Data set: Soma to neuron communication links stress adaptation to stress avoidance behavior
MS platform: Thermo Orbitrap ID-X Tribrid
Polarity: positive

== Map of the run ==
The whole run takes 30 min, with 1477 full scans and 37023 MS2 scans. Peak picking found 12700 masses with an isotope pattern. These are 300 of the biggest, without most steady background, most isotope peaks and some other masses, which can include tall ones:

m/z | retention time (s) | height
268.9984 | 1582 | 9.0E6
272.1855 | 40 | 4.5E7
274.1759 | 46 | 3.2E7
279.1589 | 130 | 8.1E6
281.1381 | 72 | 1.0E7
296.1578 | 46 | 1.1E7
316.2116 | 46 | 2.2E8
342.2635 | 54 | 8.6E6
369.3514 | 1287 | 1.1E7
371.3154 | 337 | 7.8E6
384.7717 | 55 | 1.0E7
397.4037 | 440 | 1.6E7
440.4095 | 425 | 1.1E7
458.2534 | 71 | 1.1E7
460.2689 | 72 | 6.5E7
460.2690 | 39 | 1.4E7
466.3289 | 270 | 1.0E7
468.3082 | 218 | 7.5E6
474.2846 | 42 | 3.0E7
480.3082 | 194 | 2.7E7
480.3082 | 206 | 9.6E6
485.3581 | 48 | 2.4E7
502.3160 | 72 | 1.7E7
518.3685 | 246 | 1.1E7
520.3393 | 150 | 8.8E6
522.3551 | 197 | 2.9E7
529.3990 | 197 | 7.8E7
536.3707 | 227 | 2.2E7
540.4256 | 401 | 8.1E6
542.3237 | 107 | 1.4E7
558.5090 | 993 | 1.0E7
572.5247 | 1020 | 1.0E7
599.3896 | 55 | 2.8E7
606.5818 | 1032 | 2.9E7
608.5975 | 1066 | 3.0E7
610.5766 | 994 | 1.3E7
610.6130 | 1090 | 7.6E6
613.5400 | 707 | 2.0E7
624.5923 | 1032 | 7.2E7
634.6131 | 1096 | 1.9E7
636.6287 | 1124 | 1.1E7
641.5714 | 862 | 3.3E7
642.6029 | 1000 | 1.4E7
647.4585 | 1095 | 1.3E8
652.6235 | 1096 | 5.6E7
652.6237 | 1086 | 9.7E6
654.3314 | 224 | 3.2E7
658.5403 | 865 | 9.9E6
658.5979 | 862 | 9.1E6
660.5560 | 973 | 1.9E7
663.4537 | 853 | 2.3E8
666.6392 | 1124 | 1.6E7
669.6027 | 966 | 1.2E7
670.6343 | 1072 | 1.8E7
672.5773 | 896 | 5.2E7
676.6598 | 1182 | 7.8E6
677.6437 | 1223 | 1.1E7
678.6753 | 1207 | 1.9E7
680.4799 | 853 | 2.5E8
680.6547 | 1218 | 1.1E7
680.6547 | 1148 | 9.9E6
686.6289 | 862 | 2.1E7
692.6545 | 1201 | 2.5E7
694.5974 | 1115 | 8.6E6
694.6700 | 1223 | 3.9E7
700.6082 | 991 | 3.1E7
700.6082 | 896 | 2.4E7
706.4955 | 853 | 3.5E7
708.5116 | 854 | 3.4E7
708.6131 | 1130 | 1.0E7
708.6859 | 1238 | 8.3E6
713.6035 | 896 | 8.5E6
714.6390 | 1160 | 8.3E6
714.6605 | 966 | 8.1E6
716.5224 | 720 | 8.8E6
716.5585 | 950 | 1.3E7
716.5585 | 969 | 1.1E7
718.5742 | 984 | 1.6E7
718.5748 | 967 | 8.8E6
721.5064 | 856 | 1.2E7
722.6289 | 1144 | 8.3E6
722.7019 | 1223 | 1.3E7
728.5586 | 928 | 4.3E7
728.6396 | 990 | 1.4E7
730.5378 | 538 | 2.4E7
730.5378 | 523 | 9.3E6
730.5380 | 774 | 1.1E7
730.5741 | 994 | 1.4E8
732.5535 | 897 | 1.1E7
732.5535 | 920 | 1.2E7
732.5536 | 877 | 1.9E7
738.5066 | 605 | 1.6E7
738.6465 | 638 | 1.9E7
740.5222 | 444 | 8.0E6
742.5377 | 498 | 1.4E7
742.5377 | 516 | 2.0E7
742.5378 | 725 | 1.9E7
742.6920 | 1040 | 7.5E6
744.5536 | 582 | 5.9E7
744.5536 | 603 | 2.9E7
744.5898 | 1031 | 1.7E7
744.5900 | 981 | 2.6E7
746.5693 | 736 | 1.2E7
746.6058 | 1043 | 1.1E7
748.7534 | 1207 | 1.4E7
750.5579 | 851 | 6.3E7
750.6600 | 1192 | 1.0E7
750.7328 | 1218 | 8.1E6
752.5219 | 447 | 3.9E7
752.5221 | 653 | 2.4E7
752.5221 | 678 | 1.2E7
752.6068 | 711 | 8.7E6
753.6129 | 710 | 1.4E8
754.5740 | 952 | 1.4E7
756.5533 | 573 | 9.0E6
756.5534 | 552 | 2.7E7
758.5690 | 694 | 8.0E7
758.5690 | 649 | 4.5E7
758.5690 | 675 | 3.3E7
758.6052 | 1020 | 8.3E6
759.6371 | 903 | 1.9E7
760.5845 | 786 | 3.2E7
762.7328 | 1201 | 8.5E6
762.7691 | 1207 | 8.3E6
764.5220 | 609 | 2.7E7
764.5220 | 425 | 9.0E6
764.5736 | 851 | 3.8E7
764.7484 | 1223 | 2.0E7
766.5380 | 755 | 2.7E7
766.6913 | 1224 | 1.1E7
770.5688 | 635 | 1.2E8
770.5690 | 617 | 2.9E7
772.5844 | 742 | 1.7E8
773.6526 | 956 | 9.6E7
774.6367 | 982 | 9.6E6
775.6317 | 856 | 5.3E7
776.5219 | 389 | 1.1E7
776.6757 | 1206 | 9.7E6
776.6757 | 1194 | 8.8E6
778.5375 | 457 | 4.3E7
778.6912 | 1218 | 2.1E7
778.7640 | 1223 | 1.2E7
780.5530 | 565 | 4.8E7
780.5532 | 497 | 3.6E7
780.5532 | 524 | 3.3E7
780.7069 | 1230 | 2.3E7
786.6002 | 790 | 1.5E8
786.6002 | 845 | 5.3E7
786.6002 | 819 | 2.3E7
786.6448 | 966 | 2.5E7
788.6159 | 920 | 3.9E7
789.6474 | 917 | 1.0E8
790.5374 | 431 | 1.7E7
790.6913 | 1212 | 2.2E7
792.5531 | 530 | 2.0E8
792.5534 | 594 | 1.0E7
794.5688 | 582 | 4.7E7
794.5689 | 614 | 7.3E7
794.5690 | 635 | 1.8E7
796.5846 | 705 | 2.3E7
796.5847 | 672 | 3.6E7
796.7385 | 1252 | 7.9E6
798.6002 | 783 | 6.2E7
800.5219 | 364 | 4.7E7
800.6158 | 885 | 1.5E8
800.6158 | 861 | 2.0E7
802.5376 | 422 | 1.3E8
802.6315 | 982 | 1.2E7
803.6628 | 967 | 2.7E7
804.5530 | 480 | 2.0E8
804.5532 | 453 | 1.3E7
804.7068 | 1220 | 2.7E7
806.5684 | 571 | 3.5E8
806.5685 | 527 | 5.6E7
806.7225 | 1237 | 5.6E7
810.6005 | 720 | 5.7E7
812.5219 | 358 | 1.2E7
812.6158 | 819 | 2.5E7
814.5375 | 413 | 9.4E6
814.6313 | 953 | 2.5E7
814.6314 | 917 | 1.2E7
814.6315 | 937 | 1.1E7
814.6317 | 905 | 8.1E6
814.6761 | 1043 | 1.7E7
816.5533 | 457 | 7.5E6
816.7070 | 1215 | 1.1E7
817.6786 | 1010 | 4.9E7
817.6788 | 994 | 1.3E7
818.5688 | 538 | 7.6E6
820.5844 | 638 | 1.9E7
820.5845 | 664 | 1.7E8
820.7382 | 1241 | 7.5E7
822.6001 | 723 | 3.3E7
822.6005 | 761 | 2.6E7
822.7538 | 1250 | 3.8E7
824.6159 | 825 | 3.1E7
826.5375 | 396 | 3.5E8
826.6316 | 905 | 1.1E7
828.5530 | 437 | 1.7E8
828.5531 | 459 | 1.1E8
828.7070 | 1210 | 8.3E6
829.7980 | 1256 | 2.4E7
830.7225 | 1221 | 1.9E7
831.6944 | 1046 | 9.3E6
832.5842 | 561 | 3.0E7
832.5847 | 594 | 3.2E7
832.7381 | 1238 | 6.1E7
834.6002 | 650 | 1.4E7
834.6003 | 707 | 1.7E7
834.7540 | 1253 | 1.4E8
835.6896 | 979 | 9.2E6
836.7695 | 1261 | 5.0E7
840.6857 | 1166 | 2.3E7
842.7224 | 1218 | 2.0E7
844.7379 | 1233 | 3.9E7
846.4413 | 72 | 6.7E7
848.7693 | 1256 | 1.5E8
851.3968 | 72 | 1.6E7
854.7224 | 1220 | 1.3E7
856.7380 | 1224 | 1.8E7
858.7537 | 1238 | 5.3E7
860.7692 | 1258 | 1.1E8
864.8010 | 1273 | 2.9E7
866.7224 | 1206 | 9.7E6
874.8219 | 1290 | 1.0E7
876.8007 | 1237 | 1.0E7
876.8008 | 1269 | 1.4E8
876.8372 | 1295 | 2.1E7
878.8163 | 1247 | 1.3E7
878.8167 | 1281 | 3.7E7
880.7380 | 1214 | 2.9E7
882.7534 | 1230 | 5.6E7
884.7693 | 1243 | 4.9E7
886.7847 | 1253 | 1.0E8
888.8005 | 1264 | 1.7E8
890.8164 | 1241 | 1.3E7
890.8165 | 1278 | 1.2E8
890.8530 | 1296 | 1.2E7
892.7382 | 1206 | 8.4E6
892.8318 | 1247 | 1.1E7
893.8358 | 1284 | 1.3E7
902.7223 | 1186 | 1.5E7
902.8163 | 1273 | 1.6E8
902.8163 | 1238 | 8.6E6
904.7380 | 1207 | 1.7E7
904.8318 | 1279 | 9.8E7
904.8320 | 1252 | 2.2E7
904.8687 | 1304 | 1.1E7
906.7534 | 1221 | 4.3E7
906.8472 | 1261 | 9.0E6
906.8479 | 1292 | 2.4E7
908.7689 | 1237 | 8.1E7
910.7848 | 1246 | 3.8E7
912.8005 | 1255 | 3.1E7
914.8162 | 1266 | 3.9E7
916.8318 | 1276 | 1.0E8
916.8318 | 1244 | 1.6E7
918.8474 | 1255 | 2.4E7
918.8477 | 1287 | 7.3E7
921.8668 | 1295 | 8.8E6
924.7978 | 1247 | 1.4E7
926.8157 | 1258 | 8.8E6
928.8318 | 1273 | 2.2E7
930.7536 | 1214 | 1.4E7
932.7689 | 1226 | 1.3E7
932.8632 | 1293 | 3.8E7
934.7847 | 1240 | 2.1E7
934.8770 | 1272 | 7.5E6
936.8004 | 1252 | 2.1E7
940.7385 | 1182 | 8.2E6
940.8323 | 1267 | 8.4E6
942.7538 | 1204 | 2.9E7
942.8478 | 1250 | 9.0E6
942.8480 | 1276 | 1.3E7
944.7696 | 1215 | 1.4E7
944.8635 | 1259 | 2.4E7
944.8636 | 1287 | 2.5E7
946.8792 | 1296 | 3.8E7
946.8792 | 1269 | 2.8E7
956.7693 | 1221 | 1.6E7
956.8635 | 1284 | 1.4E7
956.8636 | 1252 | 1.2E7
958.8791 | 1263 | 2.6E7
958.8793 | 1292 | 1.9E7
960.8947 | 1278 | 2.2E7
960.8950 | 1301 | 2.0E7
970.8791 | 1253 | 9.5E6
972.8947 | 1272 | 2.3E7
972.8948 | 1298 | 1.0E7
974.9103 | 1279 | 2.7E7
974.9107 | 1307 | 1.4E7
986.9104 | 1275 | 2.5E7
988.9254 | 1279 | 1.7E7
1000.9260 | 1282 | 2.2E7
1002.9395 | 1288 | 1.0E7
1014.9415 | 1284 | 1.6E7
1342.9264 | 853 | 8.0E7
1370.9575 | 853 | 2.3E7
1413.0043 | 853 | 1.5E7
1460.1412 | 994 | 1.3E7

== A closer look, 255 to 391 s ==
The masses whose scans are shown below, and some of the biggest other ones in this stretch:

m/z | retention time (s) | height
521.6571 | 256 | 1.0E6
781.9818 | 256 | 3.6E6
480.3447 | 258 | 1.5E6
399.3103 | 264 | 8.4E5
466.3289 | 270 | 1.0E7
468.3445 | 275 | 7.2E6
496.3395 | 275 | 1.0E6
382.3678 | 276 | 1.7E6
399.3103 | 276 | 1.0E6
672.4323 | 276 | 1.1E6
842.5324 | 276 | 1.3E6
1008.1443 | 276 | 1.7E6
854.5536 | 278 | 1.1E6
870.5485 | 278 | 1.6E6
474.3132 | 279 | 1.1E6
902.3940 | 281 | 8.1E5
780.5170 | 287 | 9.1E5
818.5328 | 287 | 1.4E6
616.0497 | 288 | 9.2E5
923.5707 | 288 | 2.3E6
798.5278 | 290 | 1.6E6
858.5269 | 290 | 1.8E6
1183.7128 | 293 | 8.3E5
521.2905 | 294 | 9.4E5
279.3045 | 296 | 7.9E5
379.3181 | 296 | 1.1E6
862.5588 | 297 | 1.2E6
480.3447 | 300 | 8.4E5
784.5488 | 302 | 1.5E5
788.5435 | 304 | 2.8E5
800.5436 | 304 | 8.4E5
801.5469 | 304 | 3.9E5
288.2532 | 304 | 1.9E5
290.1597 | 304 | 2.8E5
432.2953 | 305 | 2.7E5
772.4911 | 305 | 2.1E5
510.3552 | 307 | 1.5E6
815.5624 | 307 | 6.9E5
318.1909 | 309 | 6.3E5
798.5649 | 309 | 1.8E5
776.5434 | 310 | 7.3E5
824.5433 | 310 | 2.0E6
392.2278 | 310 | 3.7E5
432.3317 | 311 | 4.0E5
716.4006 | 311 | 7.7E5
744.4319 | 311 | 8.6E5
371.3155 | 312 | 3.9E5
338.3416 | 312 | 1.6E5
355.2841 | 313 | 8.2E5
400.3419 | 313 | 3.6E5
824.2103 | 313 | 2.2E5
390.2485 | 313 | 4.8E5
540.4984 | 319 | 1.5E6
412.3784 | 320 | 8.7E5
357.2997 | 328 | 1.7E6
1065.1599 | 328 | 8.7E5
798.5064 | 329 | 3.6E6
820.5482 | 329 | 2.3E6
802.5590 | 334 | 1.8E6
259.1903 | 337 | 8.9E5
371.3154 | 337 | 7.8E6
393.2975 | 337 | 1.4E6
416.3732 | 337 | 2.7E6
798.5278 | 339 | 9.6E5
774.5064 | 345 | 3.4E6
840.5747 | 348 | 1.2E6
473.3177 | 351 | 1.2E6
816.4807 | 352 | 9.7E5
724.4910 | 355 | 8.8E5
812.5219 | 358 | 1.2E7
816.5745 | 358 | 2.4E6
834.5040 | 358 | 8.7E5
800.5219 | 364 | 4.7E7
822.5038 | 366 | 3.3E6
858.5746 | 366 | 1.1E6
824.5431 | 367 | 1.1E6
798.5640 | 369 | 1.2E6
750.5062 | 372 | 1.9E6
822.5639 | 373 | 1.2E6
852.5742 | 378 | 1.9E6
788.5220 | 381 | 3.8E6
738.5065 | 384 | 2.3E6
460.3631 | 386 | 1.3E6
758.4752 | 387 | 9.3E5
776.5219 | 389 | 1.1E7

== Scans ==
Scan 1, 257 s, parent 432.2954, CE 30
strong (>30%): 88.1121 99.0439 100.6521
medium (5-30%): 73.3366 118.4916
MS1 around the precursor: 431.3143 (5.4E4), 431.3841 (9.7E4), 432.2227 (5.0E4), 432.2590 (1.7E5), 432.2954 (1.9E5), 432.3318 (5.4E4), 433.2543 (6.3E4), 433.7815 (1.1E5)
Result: Tentative composition C22H42NO7+. A better scan would help confirm this. The spectrum may be mixed.
Fragment ions: m/z 99.0439 C5H7O2+ | m/z 88.1121 C5H14N+

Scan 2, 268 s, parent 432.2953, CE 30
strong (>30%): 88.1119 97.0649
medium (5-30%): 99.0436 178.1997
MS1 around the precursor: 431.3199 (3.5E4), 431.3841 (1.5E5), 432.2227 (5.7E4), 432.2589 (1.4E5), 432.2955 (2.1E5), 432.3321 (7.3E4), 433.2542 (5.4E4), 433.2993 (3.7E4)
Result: Tentative composition C22H42NO7+. The spectrum may be mixed.
Fragment ions: m/z 99.0436 C5H7O2+ | m/z 97.0649 C6H9O+ | m/z 88.1119 C5H14N+

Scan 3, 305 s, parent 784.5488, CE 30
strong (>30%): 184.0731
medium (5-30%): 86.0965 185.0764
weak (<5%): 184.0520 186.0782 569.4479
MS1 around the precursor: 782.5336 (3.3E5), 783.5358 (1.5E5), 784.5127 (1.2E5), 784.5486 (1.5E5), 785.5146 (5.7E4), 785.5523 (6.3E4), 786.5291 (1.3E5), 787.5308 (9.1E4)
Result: Tentative composition C43H79NO9P+.
Fragment ions: m/z 184.0731 C5H15NO4P+ | m/z 86.0965 C5H12N+

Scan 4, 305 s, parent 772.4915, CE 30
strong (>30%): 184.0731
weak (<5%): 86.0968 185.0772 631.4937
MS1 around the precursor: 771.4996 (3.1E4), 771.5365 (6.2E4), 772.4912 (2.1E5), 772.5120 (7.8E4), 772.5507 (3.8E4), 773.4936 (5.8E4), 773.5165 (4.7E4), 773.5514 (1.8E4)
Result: Level 3: PC 36:9 | C44H70NO8P | [M+H]+.
Fragment ions: m/z 184.0731 C5H15NO4P+

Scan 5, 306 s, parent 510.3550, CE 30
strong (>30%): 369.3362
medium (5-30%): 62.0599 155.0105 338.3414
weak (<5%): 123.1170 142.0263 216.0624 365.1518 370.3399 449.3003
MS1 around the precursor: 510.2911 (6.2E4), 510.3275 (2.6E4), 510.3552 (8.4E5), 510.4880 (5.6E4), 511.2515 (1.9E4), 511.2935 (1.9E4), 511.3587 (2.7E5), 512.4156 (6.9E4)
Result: [M+H]+ of LPE 20:0, C25H52NO7P (rule-based lipid annotation).
Fragment ions: m/z 369.3362 C23H45O3+ loss of C2H8NO4P | m/z 338.3414 C22H44NO+ loss of C3H9O6P | m/z 216.0624 C5H15NO6P+ | m/z 155.0105 C3H8O5P+ | m/z 123.1170 C9H15+ | m/z 62.0599 C2H8NO+

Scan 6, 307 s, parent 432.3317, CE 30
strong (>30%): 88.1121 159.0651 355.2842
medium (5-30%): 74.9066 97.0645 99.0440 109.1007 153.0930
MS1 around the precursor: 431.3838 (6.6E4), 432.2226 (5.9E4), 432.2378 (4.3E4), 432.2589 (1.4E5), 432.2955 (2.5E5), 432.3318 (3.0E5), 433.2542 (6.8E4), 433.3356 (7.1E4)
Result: Composition C23H46NO6+; not identified further.
Fragment ions: m/z 355.2842 C21H39O4+ loss of C2H7NO2 | m/z 159.0651 C7H11O4+ | m/z 109.1007 C8H13+ | m/z 99.0440 C5H7O2+ | m/z 97.0645 C6H9O+

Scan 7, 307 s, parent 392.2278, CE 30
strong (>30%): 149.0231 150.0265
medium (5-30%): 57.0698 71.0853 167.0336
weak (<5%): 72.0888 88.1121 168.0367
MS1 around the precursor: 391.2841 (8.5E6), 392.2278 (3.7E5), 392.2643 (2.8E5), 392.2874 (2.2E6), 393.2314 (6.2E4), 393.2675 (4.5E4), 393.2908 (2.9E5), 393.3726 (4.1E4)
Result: Tentative composition C18H34NO8+. This ion alone may not settle the call. The spectrum may be mixed.
Fragment ions: m/z 167.0336 C8H7O4+ | m/z 149.0231 C8H5O3+ | m/z 71.0853 C5H11+ | m/z 57.0698 C4H9+

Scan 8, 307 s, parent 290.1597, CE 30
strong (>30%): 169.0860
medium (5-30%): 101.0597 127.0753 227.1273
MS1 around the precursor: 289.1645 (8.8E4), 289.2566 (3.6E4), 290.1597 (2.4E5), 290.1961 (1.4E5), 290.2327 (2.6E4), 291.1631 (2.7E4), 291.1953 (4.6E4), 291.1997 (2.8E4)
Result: Composition C13H24NO6+; not identified further.
Fragment ions: m/z 227.1273 C12H19O4+ loss of CH5NO2 | m/z 169.0860 C9H13O3+ loss of C4H11NO3 | m/z 127.0753 C7H11O2+ loss of C6H13NO4 | m/z 101.0597 C5H9O2+ loss of C8H15NO4

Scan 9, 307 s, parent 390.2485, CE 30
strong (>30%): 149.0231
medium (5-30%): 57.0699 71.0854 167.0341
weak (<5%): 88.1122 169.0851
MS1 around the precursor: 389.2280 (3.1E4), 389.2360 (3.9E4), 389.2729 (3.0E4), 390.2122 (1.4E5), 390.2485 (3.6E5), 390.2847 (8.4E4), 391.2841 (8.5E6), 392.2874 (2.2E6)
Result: By mass alone: 71.0854 C5H11+, 57.0699 C4H9+. Formula: undetermined. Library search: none.

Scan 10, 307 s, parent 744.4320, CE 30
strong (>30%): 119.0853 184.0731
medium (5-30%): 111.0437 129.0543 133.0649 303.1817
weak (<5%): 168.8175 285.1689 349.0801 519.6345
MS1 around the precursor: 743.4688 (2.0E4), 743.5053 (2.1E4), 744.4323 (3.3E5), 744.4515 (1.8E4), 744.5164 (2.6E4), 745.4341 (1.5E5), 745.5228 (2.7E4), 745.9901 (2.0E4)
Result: Ranked ion formulas (unconfirmed): C41H62NO11+, score 0.71. Assuming C41H62NO11+: assigned product ions: 285.1689 C15H25O5+, 133.0649 C9H9O+, 129.0543 C6H9O3+, 119.0853 C9H11+, 111.0437 C6H7O2+. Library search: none.

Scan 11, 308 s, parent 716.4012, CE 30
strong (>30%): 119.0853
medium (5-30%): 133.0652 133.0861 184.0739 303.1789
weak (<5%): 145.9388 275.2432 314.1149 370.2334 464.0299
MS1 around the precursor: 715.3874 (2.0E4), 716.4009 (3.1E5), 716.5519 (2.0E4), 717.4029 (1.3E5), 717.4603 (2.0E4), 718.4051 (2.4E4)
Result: By mass alone: 133.0861 C6H13O3+, 119.0853 C9H11+. Formula: undetermined. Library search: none.

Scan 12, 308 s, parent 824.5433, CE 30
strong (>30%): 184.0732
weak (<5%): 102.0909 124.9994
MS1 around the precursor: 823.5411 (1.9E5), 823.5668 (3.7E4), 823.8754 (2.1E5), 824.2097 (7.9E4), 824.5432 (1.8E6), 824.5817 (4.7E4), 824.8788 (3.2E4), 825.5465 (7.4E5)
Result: Composition C45H79NO10P+; not identified further.
Fragment ions: m/z 184.0732 C5H15NO4P+

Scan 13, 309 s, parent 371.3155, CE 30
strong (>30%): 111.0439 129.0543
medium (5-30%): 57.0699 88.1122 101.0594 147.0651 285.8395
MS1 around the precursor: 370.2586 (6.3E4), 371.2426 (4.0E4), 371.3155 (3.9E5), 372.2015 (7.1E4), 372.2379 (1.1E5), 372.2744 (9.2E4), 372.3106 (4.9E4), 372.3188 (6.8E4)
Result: Neutral formula C22H42O4 ([M+H]+); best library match Di(2-ethylhexyl) adipate, SMILES CCCCC(CC)COC(=O)CCCCC(=O)OCC(CC)CCCC. (Lipids and lipid-like molecules > Fatty Acyls).
Fragment ions: m/z 147.0651 C6H11O4+ | m/z 129.0543 C6H9O3+ | m/z 111.0439 C6H7O2+ | m/z 101.0594 C5H9O2+ | m/z 57.0699 C4H9+ (piece *CCCC)

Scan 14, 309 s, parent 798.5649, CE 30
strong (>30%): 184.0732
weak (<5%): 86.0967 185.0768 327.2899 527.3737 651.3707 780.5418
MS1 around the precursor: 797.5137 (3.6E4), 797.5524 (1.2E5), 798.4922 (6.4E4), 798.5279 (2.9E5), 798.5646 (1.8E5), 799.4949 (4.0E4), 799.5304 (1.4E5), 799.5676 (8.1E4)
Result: [M+H]+ of PC 36:4;O, C44H80NO9P.
Fragment ions: m/z 184.0732 C5H15NO4P+ | m/z 86.0967 C5H12N+

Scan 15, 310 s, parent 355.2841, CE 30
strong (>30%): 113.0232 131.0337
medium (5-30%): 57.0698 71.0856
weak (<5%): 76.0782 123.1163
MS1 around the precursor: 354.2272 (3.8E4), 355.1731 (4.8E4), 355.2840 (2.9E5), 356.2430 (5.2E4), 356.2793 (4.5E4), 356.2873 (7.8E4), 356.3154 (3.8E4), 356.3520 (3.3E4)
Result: C21H39O4+; most likely C21H38O4 as [M+H]+. No structure assigned. Likely class: Fatty Acyls.
Fragment ions: m/z 131.0337 C5H7O4+ | m/z 123.1163 C9H15+ | m/z 113.0232 C5H5O3+ | m/z 71.0856 C5H11+ | m/z 57.0698 C4H9+

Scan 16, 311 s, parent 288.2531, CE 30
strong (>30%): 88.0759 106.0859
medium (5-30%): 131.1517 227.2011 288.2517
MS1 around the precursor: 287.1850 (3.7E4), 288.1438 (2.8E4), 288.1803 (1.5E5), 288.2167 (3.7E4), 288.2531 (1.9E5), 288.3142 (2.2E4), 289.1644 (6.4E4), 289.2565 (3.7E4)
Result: Lauryl diethanolamide, CCCCCCCCCCCC(=O)N(CCO)CCO or a close isomer (C16H33NO3, [M+H]+). Likely class: Fatty Acyls.
Possible structures for C16H33NO3 [M+H]+ (probability): 0.16 Lauryl diethanolamide, CCCCCCCCCCCC(=O)N(CCO)CCO | 0.84 not listed
Fragment ions: m/z 288.2517 precursor | m/z 106.0859 C4H12NO2+ loss of C12H22O | m/z 88.0759 C4H10NO+

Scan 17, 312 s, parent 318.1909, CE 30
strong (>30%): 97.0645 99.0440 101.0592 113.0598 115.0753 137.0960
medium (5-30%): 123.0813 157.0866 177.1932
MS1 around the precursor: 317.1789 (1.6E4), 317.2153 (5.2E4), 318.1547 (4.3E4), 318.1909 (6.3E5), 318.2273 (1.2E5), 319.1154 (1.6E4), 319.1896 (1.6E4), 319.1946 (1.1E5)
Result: Tentative composition C15H28NO6+.
Fragment ions: m/z 137.0960 C9H13O+ loss of C6H15NO5 | m/z 115.0753 C6H11O2+ | m/z 113.0598 C6H9O2+ | m/z 101.0592 C5H9O2+ | m/z 99.0440 C5H7O2+ | m/z 97.0645 C6H9O+

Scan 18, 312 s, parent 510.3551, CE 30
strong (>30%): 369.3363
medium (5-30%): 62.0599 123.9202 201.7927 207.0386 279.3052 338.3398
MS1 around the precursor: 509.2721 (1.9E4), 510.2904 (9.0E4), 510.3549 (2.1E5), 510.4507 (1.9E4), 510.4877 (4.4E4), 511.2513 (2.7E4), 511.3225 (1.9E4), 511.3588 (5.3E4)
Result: Level 3: LPE 20:0 | C25H52NO7P | [M+H]+.
Fragment ions: m/z 369.3363 C23H45O3+ loss of C2H8NO4P | m/z 62.0599 C2H8NO+

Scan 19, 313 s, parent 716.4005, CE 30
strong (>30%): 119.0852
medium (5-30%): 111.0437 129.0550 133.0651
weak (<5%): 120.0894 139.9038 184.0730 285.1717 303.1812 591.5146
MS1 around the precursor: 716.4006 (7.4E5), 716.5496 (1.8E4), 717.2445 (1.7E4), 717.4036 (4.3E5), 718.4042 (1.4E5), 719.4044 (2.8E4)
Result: By mass alone: 119.0852 C9H11+, 111.0437 C6H7O2+. Formula: undetermined. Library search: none.

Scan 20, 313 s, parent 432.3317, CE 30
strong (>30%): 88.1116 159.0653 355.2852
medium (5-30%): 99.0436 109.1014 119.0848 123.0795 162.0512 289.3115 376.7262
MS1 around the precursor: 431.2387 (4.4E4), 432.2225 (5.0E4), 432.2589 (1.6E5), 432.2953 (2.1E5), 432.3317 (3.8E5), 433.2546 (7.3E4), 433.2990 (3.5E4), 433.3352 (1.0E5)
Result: Composition C23H46NO6+; not identified further.
Fragment ions: m/z 159.0653 C7H11O4+ | m/z 123.0795 C8H11O+ | m/z 119.0848 C9H11+ | m/z 109.1014 C8H13+ | m/z 99.0436 C5H7O2+

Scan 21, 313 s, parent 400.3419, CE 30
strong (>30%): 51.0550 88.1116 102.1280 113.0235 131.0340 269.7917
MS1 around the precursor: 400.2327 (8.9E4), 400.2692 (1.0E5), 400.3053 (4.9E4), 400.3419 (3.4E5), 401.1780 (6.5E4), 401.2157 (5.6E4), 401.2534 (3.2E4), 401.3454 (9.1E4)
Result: Composition C23H46NO4+; not identified further.
Fragment ions: m/z 131.0340 C5H7O4+ | m/z 113.0235 C5H5O3+ | m/z 102.1280 C6H16N+ | m/z 88.1116 C5H14N+

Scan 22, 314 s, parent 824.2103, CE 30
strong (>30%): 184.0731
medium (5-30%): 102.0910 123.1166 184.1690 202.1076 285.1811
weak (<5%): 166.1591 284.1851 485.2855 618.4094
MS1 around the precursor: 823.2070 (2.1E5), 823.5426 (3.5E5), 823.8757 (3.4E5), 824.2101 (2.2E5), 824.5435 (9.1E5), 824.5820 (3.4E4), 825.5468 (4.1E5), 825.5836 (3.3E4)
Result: By mass alone: 123.1166 C9H15+, 102.0910 C5H12NO+. Formula: undetermined. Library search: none. The spectrum may be mixed.

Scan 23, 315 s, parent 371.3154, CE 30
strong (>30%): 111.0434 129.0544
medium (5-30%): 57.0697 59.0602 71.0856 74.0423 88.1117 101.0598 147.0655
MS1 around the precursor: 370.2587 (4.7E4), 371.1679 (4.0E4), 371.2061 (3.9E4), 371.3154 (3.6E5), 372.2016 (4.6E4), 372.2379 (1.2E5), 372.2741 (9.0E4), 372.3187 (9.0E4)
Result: [M+H]+ of Di(2-ethylhexyl) adipate (C22H42O4); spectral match. CCCCC(CC)COC(=O)CCCCC(=O)OCC(CC)CCCC.
Fragment ions: m/z 147.0655 C6H11O4+ | m/z 129.0544 C6H9O3+ | m/z 111.0434 C6H7O2+ | m/z 101.0598 C5H9O2+ | m/z 71.0856 C5H11+ | m/z 57.0697 C4H9+ (piece *CCCC)

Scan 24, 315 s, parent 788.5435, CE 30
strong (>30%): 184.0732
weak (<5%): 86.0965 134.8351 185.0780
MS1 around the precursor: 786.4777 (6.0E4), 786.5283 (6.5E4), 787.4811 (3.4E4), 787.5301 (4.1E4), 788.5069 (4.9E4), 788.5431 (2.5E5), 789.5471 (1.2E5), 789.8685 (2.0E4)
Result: Likely the lipid PS 36:2 (C42H78NO10P, [M+H]+).
Fragment ions: m/z 184.0732 C5H15NO4P+

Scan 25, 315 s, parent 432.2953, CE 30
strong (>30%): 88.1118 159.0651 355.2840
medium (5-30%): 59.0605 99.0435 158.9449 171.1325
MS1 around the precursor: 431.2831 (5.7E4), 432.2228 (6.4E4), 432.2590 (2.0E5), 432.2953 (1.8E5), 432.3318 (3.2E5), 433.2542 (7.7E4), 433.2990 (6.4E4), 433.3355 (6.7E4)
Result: Ranked ion formulas (unconfirmed): C22H42NO7+, score 0.88. Assuming C22H42NO7+: assigned ions: 355.2840 C21H39O4+, 159.0651 C7H11O4+, 99.0435 C5H7O2+. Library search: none. The spectrum may be mixed.

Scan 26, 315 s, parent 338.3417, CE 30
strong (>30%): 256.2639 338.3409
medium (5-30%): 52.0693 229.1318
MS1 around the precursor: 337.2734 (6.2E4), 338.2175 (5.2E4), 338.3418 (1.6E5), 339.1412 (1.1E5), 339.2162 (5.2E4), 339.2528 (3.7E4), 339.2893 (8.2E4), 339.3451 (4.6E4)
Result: Tentative composition C22H44NO+. The spectrum may be mixed.
Fragment ions: m/z 338.3409 precursor | m/z 256.2639 C16H34NO+ loss of C6H10

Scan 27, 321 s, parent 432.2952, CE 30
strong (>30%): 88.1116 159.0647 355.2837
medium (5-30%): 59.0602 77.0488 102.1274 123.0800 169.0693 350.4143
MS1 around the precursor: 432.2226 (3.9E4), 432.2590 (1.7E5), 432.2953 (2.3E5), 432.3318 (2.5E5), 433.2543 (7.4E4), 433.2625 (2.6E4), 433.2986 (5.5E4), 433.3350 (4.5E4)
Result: Tentative composition C22H42NO7+. A better scan would help confirm this. The spectrum may be mixed.
Fragment ions: m/z 355.2837 C21H39O4+ loss of CH3NO3 | m/z 159.0647 C7H11O4+ | m/z 123.0800 C8H11O+ | m/z 102.1274 C6H16N+ | m/z 88.1116 C5H14N+

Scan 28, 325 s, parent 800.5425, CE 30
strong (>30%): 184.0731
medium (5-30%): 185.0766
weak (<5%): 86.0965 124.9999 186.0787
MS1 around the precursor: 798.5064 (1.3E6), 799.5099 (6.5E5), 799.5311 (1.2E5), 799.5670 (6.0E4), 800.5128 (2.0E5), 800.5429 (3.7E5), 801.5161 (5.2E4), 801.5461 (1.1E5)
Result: C43H79NO10P+; most likely C43H78NO10P as [M+H]+. No structure assigned. Likely class: Glycerophospholipids.
Fragment ions: m/z 184.0731 C5H15NO4P+

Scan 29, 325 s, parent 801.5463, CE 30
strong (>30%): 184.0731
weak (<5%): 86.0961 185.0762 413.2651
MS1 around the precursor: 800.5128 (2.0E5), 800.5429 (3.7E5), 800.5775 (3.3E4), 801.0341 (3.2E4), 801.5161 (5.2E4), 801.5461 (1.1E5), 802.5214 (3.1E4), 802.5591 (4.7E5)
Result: Tentative composition C43H79NO10P+.

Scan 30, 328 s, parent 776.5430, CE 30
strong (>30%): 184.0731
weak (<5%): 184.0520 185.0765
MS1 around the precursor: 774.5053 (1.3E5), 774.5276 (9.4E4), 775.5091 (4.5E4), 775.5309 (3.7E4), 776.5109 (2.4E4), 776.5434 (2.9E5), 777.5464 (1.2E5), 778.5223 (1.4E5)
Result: A weak lead: PS 35:1, C41H78NO10P, [M+H]+.
Fragment ions: m/z 184.0731 C5H15NO4P+

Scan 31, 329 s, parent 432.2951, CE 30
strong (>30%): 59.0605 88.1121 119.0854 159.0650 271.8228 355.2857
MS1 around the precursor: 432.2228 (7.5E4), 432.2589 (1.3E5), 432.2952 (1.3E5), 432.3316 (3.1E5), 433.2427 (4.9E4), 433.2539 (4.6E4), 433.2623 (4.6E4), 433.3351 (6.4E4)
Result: Tentative composition C22H42NO7+. A better scan would help confirm this. The spectrum may be mixed.
Fragment ions: m/z 159.0650 C7H11O4+ | m/z 119.0854 C9H11+ | m/z 88.1121 C5H14N+

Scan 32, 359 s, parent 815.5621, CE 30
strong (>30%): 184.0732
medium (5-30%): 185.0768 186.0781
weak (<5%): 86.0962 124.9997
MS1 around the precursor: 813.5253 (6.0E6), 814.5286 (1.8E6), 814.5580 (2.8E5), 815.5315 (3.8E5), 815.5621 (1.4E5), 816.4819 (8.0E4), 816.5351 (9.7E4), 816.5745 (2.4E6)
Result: Tentative composition C44H81NO10P+. What was isolated is the M+1 isotope of that ion. The spectrum may be mixed.

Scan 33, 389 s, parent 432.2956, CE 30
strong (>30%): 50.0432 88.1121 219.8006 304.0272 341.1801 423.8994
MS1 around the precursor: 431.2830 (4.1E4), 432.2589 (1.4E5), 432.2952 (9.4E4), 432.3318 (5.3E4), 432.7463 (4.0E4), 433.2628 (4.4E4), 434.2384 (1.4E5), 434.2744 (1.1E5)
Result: Tentative composition C22H42NO7+. A better scan would help confirm this. Some main peaks are unassigned, so the spectrum may be mixed. The spectrum may be mixed.

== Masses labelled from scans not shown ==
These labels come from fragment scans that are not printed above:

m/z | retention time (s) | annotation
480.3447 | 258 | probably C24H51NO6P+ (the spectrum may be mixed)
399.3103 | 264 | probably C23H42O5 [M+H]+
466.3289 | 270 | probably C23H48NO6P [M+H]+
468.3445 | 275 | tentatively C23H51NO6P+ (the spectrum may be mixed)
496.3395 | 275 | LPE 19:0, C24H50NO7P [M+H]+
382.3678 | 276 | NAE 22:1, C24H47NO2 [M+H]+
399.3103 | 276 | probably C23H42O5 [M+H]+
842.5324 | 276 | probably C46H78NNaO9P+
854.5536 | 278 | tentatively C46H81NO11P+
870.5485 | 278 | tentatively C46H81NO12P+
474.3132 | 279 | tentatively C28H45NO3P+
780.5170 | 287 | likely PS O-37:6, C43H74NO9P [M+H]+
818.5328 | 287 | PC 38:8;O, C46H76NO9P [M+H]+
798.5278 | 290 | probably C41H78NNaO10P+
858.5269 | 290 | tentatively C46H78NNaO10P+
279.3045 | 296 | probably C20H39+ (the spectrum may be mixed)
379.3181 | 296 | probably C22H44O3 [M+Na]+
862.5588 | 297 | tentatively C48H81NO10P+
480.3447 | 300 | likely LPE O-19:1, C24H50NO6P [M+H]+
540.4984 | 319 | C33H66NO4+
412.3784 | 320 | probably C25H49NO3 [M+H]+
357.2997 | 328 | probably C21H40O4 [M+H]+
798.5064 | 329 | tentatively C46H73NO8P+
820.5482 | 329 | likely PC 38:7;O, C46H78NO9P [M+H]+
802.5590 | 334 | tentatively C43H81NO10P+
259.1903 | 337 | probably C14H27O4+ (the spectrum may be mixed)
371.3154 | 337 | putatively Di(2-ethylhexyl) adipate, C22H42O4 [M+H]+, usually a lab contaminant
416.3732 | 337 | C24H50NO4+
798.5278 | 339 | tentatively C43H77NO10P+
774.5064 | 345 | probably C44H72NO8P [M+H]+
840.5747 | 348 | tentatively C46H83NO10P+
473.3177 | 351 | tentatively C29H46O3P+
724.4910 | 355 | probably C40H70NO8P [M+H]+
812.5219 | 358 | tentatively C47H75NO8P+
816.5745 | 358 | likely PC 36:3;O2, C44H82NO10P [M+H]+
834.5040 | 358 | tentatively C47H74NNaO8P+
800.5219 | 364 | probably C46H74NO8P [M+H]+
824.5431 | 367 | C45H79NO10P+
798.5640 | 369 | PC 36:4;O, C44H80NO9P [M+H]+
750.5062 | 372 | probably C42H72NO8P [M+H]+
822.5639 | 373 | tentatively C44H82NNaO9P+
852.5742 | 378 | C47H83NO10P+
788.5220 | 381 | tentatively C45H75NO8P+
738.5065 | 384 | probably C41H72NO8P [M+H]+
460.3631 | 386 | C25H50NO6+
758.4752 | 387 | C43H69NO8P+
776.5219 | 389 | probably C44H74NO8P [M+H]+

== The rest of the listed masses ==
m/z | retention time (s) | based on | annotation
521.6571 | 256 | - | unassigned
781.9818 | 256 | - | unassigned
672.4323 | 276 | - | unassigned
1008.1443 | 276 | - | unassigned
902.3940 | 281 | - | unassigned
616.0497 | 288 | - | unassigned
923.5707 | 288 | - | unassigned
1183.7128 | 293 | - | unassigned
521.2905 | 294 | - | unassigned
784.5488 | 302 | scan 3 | tentatively C43H79NO9P+
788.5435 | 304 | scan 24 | likely PS 36:2, C42H78NO10P [M+H]+
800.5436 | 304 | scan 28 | probably C43H78NO10P [M+H]+
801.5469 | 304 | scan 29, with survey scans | probably an isotope peak of 800.5436
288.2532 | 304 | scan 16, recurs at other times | Lauryl diethanolamide or an isomer, C16H33NO3 [M+H]+, usually a lab contaminant (perhaps background, or a peak's tail)
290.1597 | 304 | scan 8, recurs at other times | C13H24NO6+ (perhaps background, or a peak's tail)
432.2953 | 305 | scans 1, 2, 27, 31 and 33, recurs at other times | tentatively C22H42NO7+ (the spectrum may be mixed) (perhaps background, or a peak's tail)
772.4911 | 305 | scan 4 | PC 36:9, C44H70NO8P [M+H]+
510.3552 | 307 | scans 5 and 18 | LPE 20:0, C25H52NO7P [M+H]+
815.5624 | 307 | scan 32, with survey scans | probably an isotope peak of 814.5591
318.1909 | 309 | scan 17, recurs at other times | tentatively C15H28NO6+ (perhaps background, or a peak's tail)
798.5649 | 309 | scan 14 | PC 36:4;O, C44H80NO9P [M+H]+
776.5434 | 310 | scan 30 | tentatively PS 35:1, C41H78NO10P [M+H]+
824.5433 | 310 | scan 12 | C45H79NO10P+
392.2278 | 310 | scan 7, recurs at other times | tentatively C18H34NO8+ (the spectrum may be mixed) (perhaps background, or a peak's tail)
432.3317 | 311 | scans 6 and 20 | C23H46NO6+
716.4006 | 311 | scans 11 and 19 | unassigned
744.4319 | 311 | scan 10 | unassigned
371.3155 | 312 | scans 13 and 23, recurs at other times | putatively Di(2-ethylhexyl) adipate, C22H42O4 [M+H]+, usually a lab contaminant (perhaps background, or a peak's tail)
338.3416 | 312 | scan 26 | tentatively C22H44NO+ (the spectrum may be mixed)
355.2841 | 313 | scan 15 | probably C21H38O4 [M+H]+
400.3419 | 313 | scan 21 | C23H46NO4+
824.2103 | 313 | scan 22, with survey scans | probably an isotope peak of 823.2068
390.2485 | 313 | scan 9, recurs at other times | unassigned (perhaps background, or a peak's tail)
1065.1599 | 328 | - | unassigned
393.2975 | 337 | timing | probably [M+Na]+ of the molecule that gives 371.3154 (putatively Di(2-ethylhexyl) adipate), usually a lab contaminant
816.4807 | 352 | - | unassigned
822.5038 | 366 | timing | probably [M+Na]+ of the molecule that gives 800.5219 (C46H74NO8P)
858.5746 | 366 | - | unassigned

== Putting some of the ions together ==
- At 337 s, 2 masses probably come from one molecule, putatively Di(2-ethylhexyl) adipate (C22H42O4), usually a lab contaminant: 371.3154 [M+H]+ and 393.2975 [M+Na]+.
- At 364 s, 2 masses probably come from one molecule, C46H74NO8P: 800.5219 [M+H]+ and 822.5038 [M+Na]+.